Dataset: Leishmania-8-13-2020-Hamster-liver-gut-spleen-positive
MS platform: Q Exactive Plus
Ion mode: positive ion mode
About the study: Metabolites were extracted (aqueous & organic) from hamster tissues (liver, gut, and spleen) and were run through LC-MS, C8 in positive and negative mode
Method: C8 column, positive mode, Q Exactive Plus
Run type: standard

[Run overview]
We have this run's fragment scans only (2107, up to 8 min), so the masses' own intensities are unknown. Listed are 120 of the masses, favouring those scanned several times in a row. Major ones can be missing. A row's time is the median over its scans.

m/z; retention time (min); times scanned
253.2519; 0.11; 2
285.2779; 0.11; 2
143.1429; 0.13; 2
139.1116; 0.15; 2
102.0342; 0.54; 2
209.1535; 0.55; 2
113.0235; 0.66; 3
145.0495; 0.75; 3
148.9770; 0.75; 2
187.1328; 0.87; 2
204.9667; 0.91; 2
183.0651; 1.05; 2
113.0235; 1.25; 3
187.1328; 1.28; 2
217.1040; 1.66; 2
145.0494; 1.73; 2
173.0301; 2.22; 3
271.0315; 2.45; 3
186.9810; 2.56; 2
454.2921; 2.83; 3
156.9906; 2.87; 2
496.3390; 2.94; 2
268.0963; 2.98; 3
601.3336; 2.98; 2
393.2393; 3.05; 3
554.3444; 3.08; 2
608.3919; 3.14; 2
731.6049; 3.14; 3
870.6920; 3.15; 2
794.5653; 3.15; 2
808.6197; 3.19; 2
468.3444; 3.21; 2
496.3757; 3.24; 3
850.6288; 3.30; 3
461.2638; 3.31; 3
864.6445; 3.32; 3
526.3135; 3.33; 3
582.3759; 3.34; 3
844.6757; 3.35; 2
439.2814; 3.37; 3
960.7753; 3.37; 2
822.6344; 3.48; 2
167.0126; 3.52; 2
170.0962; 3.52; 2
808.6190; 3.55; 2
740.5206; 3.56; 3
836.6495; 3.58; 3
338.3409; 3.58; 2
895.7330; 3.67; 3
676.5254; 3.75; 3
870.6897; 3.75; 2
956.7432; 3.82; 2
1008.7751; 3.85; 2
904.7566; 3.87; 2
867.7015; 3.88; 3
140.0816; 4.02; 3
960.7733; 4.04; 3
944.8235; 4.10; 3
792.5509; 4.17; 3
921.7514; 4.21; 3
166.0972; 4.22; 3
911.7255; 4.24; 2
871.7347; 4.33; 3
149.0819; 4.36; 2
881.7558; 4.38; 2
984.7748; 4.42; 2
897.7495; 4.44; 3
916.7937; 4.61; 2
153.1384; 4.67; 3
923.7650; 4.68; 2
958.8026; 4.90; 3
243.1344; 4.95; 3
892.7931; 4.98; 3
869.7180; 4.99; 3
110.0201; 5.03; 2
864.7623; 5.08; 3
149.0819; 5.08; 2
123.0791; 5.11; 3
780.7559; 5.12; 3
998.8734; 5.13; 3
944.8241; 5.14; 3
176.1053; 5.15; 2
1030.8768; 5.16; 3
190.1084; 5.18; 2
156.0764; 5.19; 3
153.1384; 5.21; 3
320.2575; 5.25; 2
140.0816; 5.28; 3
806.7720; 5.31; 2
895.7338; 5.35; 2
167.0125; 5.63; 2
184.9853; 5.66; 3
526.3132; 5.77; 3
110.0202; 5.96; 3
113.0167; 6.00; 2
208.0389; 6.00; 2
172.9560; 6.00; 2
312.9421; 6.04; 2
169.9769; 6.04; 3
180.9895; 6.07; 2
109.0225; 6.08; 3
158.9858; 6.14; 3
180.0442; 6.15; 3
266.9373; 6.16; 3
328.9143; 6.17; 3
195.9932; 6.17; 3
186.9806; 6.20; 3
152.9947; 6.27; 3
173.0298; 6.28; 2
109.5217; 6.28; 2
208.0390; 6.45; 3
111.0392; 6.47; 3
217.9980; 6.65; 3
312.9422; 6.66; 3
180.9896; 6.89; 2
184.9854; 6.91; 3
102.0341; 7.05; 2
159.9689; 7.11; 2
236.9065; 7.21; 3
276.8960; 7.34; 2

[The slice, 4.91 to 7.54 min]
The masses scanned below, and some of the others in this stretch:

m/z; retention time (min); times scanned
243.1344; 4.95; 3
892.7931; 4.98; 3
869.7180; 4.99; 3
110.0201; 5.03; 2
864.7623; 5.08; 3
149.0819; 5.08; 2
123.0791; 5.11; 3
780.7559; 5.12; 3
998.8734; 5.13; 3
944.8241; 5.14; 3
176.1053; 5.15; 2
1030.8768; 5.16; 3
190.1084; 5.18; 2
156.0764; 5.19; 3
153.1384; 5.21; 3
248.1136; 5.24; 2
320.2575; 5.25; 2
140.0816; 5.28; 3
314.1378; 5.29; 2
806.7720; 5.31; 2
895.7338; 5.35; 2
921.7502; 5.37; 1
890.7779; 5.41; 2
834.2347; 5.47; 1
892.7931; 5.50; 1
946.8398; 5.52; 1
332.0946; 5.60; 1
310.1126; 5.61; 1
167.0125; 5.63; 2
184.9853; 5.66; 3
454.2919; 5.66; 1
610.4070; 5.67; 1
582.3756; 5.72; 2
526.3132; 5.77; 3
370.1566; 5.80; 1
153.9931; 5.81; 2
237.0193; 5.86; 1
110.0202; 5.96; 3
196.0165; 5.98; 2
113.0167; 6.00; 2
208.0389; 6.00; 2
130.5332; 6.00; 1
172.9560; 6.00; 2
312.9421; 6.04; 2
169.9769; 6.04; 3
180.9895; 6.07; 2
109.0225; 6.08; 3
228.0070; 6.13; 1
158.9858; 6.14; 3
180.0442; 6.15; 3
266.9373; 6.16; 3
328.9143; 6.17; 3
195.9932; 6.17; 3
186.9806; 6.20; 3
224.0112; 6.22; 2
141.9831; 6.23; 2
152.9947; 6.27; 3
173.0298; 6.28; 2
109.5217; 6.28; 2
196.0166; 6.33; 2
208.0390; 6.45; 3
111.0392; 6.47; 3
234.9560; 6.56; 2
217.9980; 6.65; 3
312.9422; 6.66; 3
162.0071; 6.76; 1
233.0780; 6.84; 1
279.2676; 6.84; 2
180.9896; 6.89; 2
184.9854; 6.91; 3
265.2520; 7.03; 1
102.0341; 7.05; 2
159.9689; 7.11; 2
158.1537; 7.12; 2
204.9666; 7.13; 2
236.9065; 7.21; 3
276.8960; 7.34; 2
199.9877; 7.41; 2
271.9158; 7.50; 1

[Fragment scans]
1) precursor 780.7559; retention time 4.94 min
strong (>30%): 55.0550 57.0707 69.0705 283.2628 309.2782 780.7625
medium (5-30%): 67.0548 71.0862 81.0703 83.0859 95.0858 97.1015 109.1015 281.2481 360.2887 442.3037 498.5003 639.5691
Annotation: By mass alone: 109.1015 C8H13+, 97.1015 C7H13+, 95.0858 C7H11+, 83.0859 C6H11+, 81.0703 C6H9+, 71.0862 C5H11+, 69.0705 C5H9+, 67.0548 C5H7+, 57.0707 C4H9+, 55.0550 C4H7+.

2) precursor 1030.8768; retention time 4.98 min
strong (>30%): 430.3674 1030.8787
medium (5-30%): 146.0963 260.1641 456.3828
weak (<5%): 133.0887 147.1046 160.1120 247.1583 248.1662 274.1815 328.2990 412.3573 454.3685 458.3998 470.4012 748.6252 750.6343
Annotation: Best ion formula, uncertain: C67H116NO6+.
Fragment ions:
  160.1120 = C11H14N+
  412.3573 = C28H46NO+
  454.3685 = C30H48NO2+
  458.3998 = C30H52NO2+
  470.4012 = C31H52NO2+
  748.6252 = C49H82NO4+
  1030.8787 = precursor

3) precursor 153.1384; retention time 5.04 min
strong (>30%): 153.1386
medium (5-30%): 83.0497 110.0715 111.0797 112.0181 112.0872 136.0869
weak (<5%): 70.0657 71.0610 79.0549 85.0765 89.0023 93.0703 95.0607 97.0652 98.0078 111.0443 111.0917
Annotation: Best ion formula, uncertain: C9H17N2+. The call may need more than this one scan.

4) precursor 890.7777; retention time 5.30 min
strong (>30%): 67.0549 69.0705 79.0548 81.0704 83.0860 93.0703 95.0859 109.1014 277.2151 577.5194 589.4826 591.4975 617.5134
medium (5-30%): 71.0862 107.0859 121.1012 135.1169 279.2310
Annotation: Best ion formula, uncertain: C55H104NO7+.
Fragment ions:
  67.0549 = C5H7+
  69.0705 = C5H9+
  71.0862 = C5H11+
  79.0548 = C6H7+
  81.0704 = C6H9+
  83.0860 = C6H11+
  93.0703 = C7H9+
  95.0859 = C7H11+
  107.0859 = C8H11+
  109.1014 = C8H13+
  121.1012 = C9H13+
  135.1169 = C10H15+
  577.5194 = C37H69O4+
  589.4826 = C37H65O5+
  591.4975 = C37H67O5+
  617.5134 = C39H69O5+

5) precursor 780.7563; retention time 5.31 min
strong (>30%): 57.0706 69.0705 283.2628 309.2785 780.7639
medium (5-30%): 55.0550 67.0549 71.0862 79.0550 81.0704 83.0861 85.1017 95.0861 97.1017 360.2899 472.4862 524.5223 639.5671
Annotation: By mass alone: 97.1017 C7H13+, 95.0861 C7H11+, 85.1017 C6H13+, 83.0861 C6H11+, 81.0704 C6H9+, 79.0550 C6H7+, 71.0862 C5H11+, 69.0705 C5H9+, 67.0549 C5H7+, 57.0706 C4H9+, 55.0550 C4H7+.

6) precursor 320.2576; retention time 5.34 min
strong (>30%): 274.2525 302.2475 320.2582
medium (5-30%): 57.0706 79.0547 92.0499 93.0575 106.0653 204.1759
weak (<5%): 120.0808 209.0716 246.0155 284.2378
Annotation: Ion C20H34NO2+, likely [M+H]+ of C20H33NO2; structure open.
Fragment ions:
  57.0706 = C4H9+
  79.0547 = C6H7+
  92.0499 = C6H6N+
  106.0653 = C7H8N+
  120.0808 = C8H10N+
  204.1759 = C14H22N+ (loss of C6H12O2)
  284.2378 = C20H30N+ (loss of 2 H2O)
  302.2475 = C20H32NO+ (loss of H2O)
  320.2582 = precursor

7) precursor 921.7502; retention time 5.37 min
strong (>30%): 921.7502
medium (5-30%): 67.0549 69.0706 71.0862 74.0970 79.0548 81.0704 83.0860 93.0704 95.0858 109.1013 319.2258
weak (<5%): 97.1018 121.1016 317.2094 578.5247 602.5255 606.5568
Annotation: Best ion formula, uncertain: C57H102NaO7+.
Fragment ions:
  67.0549 = C5H7+
  69.0706 = C5H9+
  71.0862 = C5H11+
  79.0548 = C6H7+
  81.0704 = C6H9+
  83.0860 = C6H11+
  93.0704 = C7H9+
  95.0858 = C7H11+
  97.1018 = C7H13+
  109.1013 = C8H13+
  121.1016 = C9H13+
  317.2094 = C18H30NaO3+
  319.2258 = C18H32NaO3+
  921.7502 = precursor

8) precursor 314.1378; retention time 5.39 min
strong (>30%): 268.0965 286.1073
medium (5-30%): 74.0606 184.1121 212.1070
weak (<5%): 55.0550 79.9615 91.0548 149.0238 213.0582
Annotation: Likely Coumarin 314, CCOC(=O)c1cc2cc3c4c(c2oc1=O)CCCN4CCC3 (C18H19NO4, [M+H]+). Likely class: Coumarins and derivatives.
Structure candidates for C18H19NO4 [M+H]+, most likely first:
  Coumarin 314, CCOC(=O)c1cc2cc3c4c(c2oc1=O)CCCN4CCC3: 90%
  other: 10%
Fragment ions:
  74.0606 = C3H8NO+
  184.1121 = C13H14N+ (loss of C5H6O4)
  212.1070 = C14H14NO+ (loss of C4H6O3)
  268.0965 = C16H14NO3+ (loss of C2H6O)
  286.1073 = C16H16NO4+ (loss of C2H4)

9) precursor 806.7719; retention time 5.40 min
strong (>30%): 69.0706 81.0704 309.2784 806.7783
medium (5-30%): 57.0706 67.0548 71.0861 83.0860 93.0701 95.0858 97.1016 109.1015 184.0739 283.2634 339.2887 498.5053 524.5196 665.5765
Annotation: By mass alone: 109.1015 C8H13+, 97.1016 C7H13+, 95.0858 C7H11+, 93.0701 C7H9+, 83.0860 C6H11+, 81.0704 C6H9+, 71.0861 C5H11+, 69.0706 C5H9+, 67.0548 C5H7+, 57.0706 C4H9+.

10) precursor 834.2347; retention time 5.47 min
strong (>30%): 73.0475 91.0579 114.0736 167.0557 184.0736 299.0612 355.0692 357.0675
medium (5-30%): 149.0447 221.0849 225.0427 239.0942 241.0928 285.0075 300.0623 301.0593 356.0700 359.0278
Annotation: Likely siloxane background ion.

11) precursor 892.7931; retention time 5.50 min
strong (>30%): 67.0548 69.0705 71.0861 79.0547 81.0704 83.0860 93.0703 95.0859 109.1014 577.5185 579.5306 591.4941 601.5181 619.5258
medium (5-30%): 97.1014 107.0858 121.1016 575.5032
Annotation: Best ion formula, uncertain: C55H106NO7+.
Fragment ions:
  67.0548 = C5H7+
  69.0705 = C5H9+
  71.0861 = C5H11+
  79.0547 = C6H7+
  81.0704 = C6H9+
  83.0860 = C6H11+
  93.0703 = C7H9+
  95.0859 = C7H11+
  97.1014 = C7H13+
  107.0858 = C8H11+
  109.1014 = C8H13+
  121.1016 = C9H13+
  575.5032 = C37H67O4+
  577.5185 = C37H69O4+

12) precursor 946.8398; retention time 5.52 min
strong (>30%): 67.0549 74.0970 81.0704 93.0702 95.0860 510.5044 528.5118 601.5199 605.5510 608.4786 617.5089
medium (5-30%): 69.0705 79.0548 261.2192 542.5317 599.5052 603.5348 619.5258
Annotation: By mass alone: 95.0860 C7H11+, 93.0702 C7H9+, 81.0704 C6H9+, 79.0548 C6H7+, 74.0970 C4H12N+, 69.0705 C5H9+, 67.0549 C5H7+.

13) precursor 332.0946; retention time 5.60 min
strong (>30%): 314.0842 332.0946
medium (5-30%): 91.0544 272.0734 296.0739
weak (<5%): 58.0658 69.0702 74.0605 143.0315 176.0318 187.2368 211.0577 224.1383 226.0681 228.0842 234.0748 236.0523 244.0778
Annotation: [M+Na]+ of C11H19NO9; best candidate, uncertain: N-acetylneuraminate, CC(=O)NC1C(O)CC(O)(C(=O)O)OC1C(O)C(O)CO.

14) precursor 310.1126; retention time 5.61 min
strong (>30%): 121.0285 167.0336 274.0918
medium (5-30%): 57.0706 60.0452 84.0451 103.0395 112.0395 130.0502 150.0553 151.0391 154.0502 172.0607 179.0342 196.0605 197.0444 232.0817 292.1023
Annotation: Appears at about the same time as scan 13, and the two masses fit one molecule, C11H19NO9, as [M+Na]+ there and [M+H]+ here. Neutral formula C11H19NO9 ([M+H]+); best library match N-acetylneuraminate, SMILES CC(=O)NC1C(O)CC(O)(C(=O)O)OC1C(O)C(O)CO. Ambiguous: Aceneuramic acid (CC(=O)NC(C(O)CC(=O)C(=O)O)C(O)C(O)C(O)CO) fits too.
Fragment ions:
  60.0452 = C2H6NO+
  84.0451 = C4H6NO+
  103.0395 = C4H7O3+
  112.0395 = C5H6NO2+ (loss of C6H14O7)
  121.0285 = C7H5O2+
  130.0502 = C5H8NO3+ (loss of C6H12O6)
  150.0553 = C8H8NO2+
  151.0391 = C8H7O3+
  154.0502 = C7H8NO3+
  167.0336 = C8H7O4+
  172.0607 = C7H10NO4+ (loss of C4H10O5)
  179.0342 = C9H7O4+
  196.0605 = C9H10NO4+
  197.0444 = C9H9O5+
  232.0817 = C9H14NO6+ (loss of C2H6O3)
  274.0918 = C11H16NO7+ (loss of 2 H2O)

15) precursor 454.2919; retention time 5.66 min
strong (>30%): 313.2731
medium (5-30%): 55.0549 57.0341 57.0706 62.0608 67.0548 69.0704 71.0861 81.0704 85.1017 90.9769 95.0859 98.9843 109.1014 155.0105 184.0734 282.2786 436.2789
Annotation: Ion formula C21H45NO7P+; adduct and structure open.

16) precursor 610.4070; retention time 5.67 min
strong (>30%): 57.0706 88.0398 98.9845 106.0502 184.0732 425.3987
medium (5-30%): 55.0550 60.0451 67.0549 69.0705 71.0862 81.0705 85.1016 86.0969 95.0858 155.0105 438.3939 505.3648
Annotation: A weak lead: LPS 24:0, C30H60NO9P, [M+H]+.
Fragment ions:
  55.0550 = C4H7+
  57.0706 = C4H9+
  60.0451 = C2H6NO+
  67.0549 = C5H7+
  69.0705 = C5H9+
  71.0862 = C5H11+
  81.0705 = C6H9+
  85.1016 = C6H13+
  86.0969 = C5H12N+
  88.0398 = C3H6NO2+
  95.0858 = C7H11+
  98.9845 = H4O4P+
  106.0502 = C3H8NO3+
  155.0105 = C3H8O5P+
  184.0732 = C5H15NO4P+
  425.3987 = C27H53O3+ (loss of C3H8NO6P)
  438.3939 = C27H52NO3+ (loss of C3H9O6P)
  505.3648 = C27H54O6P+ (loss of C3H7NO3)

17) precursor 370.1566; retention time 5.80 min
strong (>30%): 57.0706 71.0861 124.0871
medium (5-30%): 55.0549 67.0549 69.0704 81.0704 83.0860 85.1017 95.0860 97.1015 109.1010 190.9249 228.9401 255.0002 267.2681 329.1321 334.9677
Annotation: By mass alone: 124.0871 C6H10N3+, 109.1010 C8H13+, 97.1015 C7H13+, 95.0860 C7H11+, 85.1017 C6H13+, 83.0860 C6H11+, 81.0704 C6H9+, 71.0861 C5H11+, 69.0704 C5H9+, 67.0549 C5H7+, 57.0706 C4H9+, 55.0549 C4H7+.

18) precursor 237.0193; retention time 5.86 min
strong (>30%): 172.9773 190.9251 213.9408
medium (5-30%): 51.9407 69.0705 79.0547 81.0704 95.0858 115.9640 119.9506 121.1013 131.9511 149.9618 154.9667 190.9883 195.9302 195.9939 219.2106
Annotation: Likely inorganic or metal-containing ion.

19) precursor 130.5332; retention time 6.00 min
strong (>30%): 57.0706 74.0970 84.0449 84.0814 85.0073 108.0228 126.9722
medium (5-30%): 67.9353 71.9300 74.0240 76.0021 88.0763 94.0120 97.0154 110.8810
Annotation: Unknown.

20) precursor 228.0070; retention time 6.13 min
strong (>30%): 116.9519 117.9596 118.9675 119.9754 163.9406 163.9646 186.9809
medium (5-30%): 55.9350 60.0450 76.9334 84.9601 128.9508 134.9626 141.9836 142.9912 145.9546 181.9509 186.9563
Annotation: Likely inorganic or metal-containing ion.

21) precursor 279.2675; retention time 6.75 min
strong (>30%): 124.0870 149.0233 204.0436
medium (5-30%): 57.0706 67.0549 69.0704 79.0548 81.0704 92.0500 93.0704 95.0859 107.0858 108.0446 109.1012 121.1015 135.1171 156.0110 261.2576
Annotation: Ion formula C19H35O+; adduct and structure open.

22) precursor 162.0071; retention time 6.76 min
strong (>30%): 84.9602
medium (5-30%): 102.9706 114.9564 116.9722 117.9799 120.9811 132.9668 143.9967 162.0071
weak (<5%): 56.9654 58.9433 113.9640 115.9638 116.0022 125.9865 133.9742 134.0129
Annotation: Likely inorganic or metal-containing ion.

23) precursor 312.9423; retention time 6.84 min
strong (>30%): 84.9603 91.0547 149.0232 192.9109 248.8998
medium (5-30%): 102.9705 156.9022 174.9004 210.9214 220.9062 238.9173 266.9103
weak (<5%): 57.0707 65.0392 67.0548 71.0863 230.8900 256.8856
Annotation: Likely inorganic or metal-containing ion.

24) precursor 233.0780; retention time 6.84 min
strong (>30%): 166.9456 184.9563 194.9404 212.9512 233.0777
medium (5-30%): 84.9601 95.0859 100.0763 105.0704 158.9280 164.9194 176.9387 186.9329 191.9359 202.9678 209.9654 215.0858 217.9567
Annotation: By mass alone: 105.0704 C8H9+, 100.0763 C5H10NO+, 95.0859 C7H11+.

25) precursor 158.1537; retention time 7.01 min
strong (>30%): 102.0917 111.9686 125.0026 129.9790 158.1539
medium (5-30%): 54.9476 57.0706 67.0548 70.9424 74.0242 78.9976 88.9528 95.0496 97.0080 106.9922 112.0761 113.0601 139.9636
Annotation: Best ion formula, uncertain: C9H20NO+. The call may need more than this one scan. Some main peaks are unassigned, so the spectrum may be mixed.

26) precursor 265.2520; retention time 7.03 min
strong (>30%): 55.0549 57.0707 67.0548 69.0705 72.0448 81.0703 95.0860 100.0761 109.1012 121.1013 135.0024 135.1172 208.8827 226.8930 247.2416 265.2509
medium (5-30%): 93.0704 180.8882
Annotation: Ion formula C18H33O+; adduct and structure open.
Fragment ions:
  55.0549 = C4H7+
  57.0707 = C4H9+
  67.0548 = C5H7+ (loss of C13H26O)
  69.0705 = C5H9+ (loss of C13H24O)
  81.0703 = C6H9+ (loss of C12H24O)
  93.0704 = C7H9+ (loss of C11H24O)
  95.0860 = C7H11+ (loss of C11H22O)
  109.1012 = C8H13+ (loss of C10H20O)
  121.1013 = C9H13+ (loss of C9H20O)
  135.1172 = C10H15+ (loss of C8H18O)
  265.2509 = precursor

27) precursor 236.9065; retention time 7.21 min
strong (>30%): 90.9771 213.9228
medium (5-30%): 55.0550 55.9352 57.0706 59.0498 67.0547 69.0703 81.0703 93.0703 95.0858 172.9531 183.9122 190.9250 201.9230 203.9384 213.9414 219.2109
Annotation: No confident match or formula.

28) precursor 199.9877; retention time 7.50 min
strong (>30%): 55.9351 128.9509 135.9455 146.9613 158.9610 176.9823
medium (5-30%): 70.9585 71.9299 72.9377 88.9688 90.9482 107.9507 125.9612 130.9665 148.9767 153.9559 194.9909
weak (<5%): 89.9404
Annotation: Likely inorganic or metal-containing ion.

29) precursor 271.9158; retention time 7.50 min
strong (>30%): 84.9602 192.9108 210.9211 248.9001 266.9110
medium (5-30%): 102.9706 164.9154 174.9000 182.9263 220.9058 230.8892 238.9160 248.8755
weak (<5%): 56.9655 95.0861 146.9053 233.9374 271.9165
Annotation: Likely inorganic or metal-containing ion.

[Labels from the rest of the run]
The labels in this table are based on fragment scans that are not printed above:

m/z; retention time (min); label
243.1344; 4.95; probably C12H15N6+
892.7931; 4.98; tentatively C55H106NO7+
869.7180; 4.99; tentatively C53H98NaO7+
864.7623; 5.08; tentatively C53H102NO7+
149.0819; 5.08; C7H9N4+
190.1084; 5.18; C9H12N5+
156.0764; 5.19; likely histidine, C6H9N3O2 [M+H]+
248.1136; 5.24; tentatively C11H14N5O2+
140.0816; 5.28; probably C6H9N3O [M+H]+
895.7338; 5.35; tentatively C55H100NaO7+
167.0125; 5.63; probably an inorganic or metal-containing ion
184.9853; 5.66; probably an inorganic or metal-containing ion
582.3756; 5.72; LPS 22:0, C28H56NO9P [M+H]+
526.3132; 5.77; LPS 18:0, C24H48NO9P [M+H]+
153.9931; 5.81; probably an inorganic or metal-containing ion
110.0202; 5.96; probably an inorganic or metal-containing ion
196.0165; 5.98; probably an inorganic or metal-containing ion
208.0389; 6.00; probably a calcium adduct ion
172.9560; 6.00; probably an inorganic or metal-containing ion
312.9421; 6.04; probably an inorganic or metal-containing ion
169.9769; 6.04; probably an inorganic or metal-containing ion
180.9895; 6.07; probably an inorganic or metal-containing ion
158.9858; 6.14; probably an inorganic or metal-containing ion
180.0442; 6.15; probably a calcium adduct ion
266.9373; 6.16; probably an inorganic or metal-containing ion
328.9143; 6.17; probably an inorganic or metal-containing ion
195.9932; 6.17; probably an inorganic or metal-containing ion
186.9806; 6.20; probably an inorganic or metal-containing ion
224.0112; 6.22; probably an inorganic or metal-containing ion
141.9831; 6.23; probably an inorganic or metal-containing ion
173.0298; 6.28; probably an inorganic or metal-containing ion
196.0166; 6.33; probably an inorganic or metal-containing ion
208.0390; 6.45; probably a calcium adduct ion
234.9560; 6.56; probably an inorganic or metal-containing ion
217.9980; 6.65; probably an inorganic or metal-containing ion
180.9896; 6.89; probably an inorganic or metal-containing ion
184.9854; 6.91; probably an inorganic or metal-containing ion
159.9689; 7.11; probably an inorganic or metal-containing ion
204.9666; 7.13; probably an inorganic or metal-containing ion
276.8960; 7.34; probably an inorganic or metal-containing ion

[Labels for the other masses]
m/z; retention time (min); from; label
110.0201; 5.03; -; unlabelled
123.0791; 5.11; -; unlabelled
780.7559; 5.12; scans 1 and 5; unlabelled
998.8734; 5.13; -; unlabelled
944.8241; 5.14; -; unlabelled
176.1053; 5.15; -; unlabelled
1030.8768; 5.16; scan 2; tentatively C67H116NO6+
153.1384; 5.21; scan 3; tentatively C9H17N2+
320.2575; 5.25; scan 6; probably C20H33NO2 [M+H]+
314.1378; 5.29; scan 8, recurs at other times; likely Coumarin 314, C18H19NO4 [M+H]+, usually a lab contaminant (perhaps background, or a peak's tail)
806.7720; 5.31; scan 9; unlabelled
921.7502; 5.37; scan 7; tentatively C57H102NaO7+
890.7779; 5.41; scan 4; tentatively C55H104NO7+
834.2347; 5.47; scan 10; probably a siloxane background ion
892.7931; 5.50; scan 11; tentatively C55H106NO7+
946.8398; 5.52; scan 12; unlabelled
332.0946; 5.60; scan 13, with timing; probably [M+Na]+ of the molecule that gives 310.1126 (putatively N-acetylneuraminate or an isomer)
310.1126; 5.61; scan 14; putatively N-acetylneuraminate or an isomer, C11H19NO9 [M+H]+
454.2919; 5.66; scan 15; probably C21H45NO7P+
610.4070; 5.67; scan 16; tentatively LPS 24:0, C30H60NO9P [M+H]+
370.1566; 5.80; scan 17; unlabelled
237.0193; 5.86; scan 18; probably an inorganic or metal-containing ion
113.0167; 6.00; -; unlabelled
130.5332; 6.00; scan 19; unlabelled
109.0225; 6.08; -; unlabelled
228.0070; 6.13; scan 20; probably an inorganic or metal-containing ion
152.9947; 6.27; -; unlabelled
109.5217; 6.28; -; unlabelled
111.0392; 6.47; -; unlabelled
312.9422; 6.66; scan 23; probably an inorganic or metal-containing ion
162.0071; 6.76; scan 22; probably an inorganic or metal-containing ion
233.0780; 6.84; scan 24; unlabelled
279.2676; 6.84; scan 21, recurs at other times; probably C19H35O+ (perhaps background, or a peak's tail)
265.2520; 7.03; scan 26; C18H33O+
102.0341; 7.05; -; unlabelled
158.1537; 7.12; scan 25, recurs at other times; tentatively C9H20NO+ (the spectrum may be mixed) (perhaps background, or a peak's tail)
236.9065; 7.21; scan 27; unlabelled
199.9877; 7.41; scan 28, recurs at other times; probably an inorganic or metal-containing ion (perhaps background, or a peak's tail)
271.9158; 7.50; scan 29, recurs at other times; probably an inorganic or metal-containing ion (perhaps background, or a peak's tail)

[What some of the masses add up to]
- At 5.61 min, 2 masses probably come from one molecule, putatively N-acetylneuraminate or an isomer (C11H19NO9): 310.1126 [M+H]+ and 332.0946 [M+Na]+.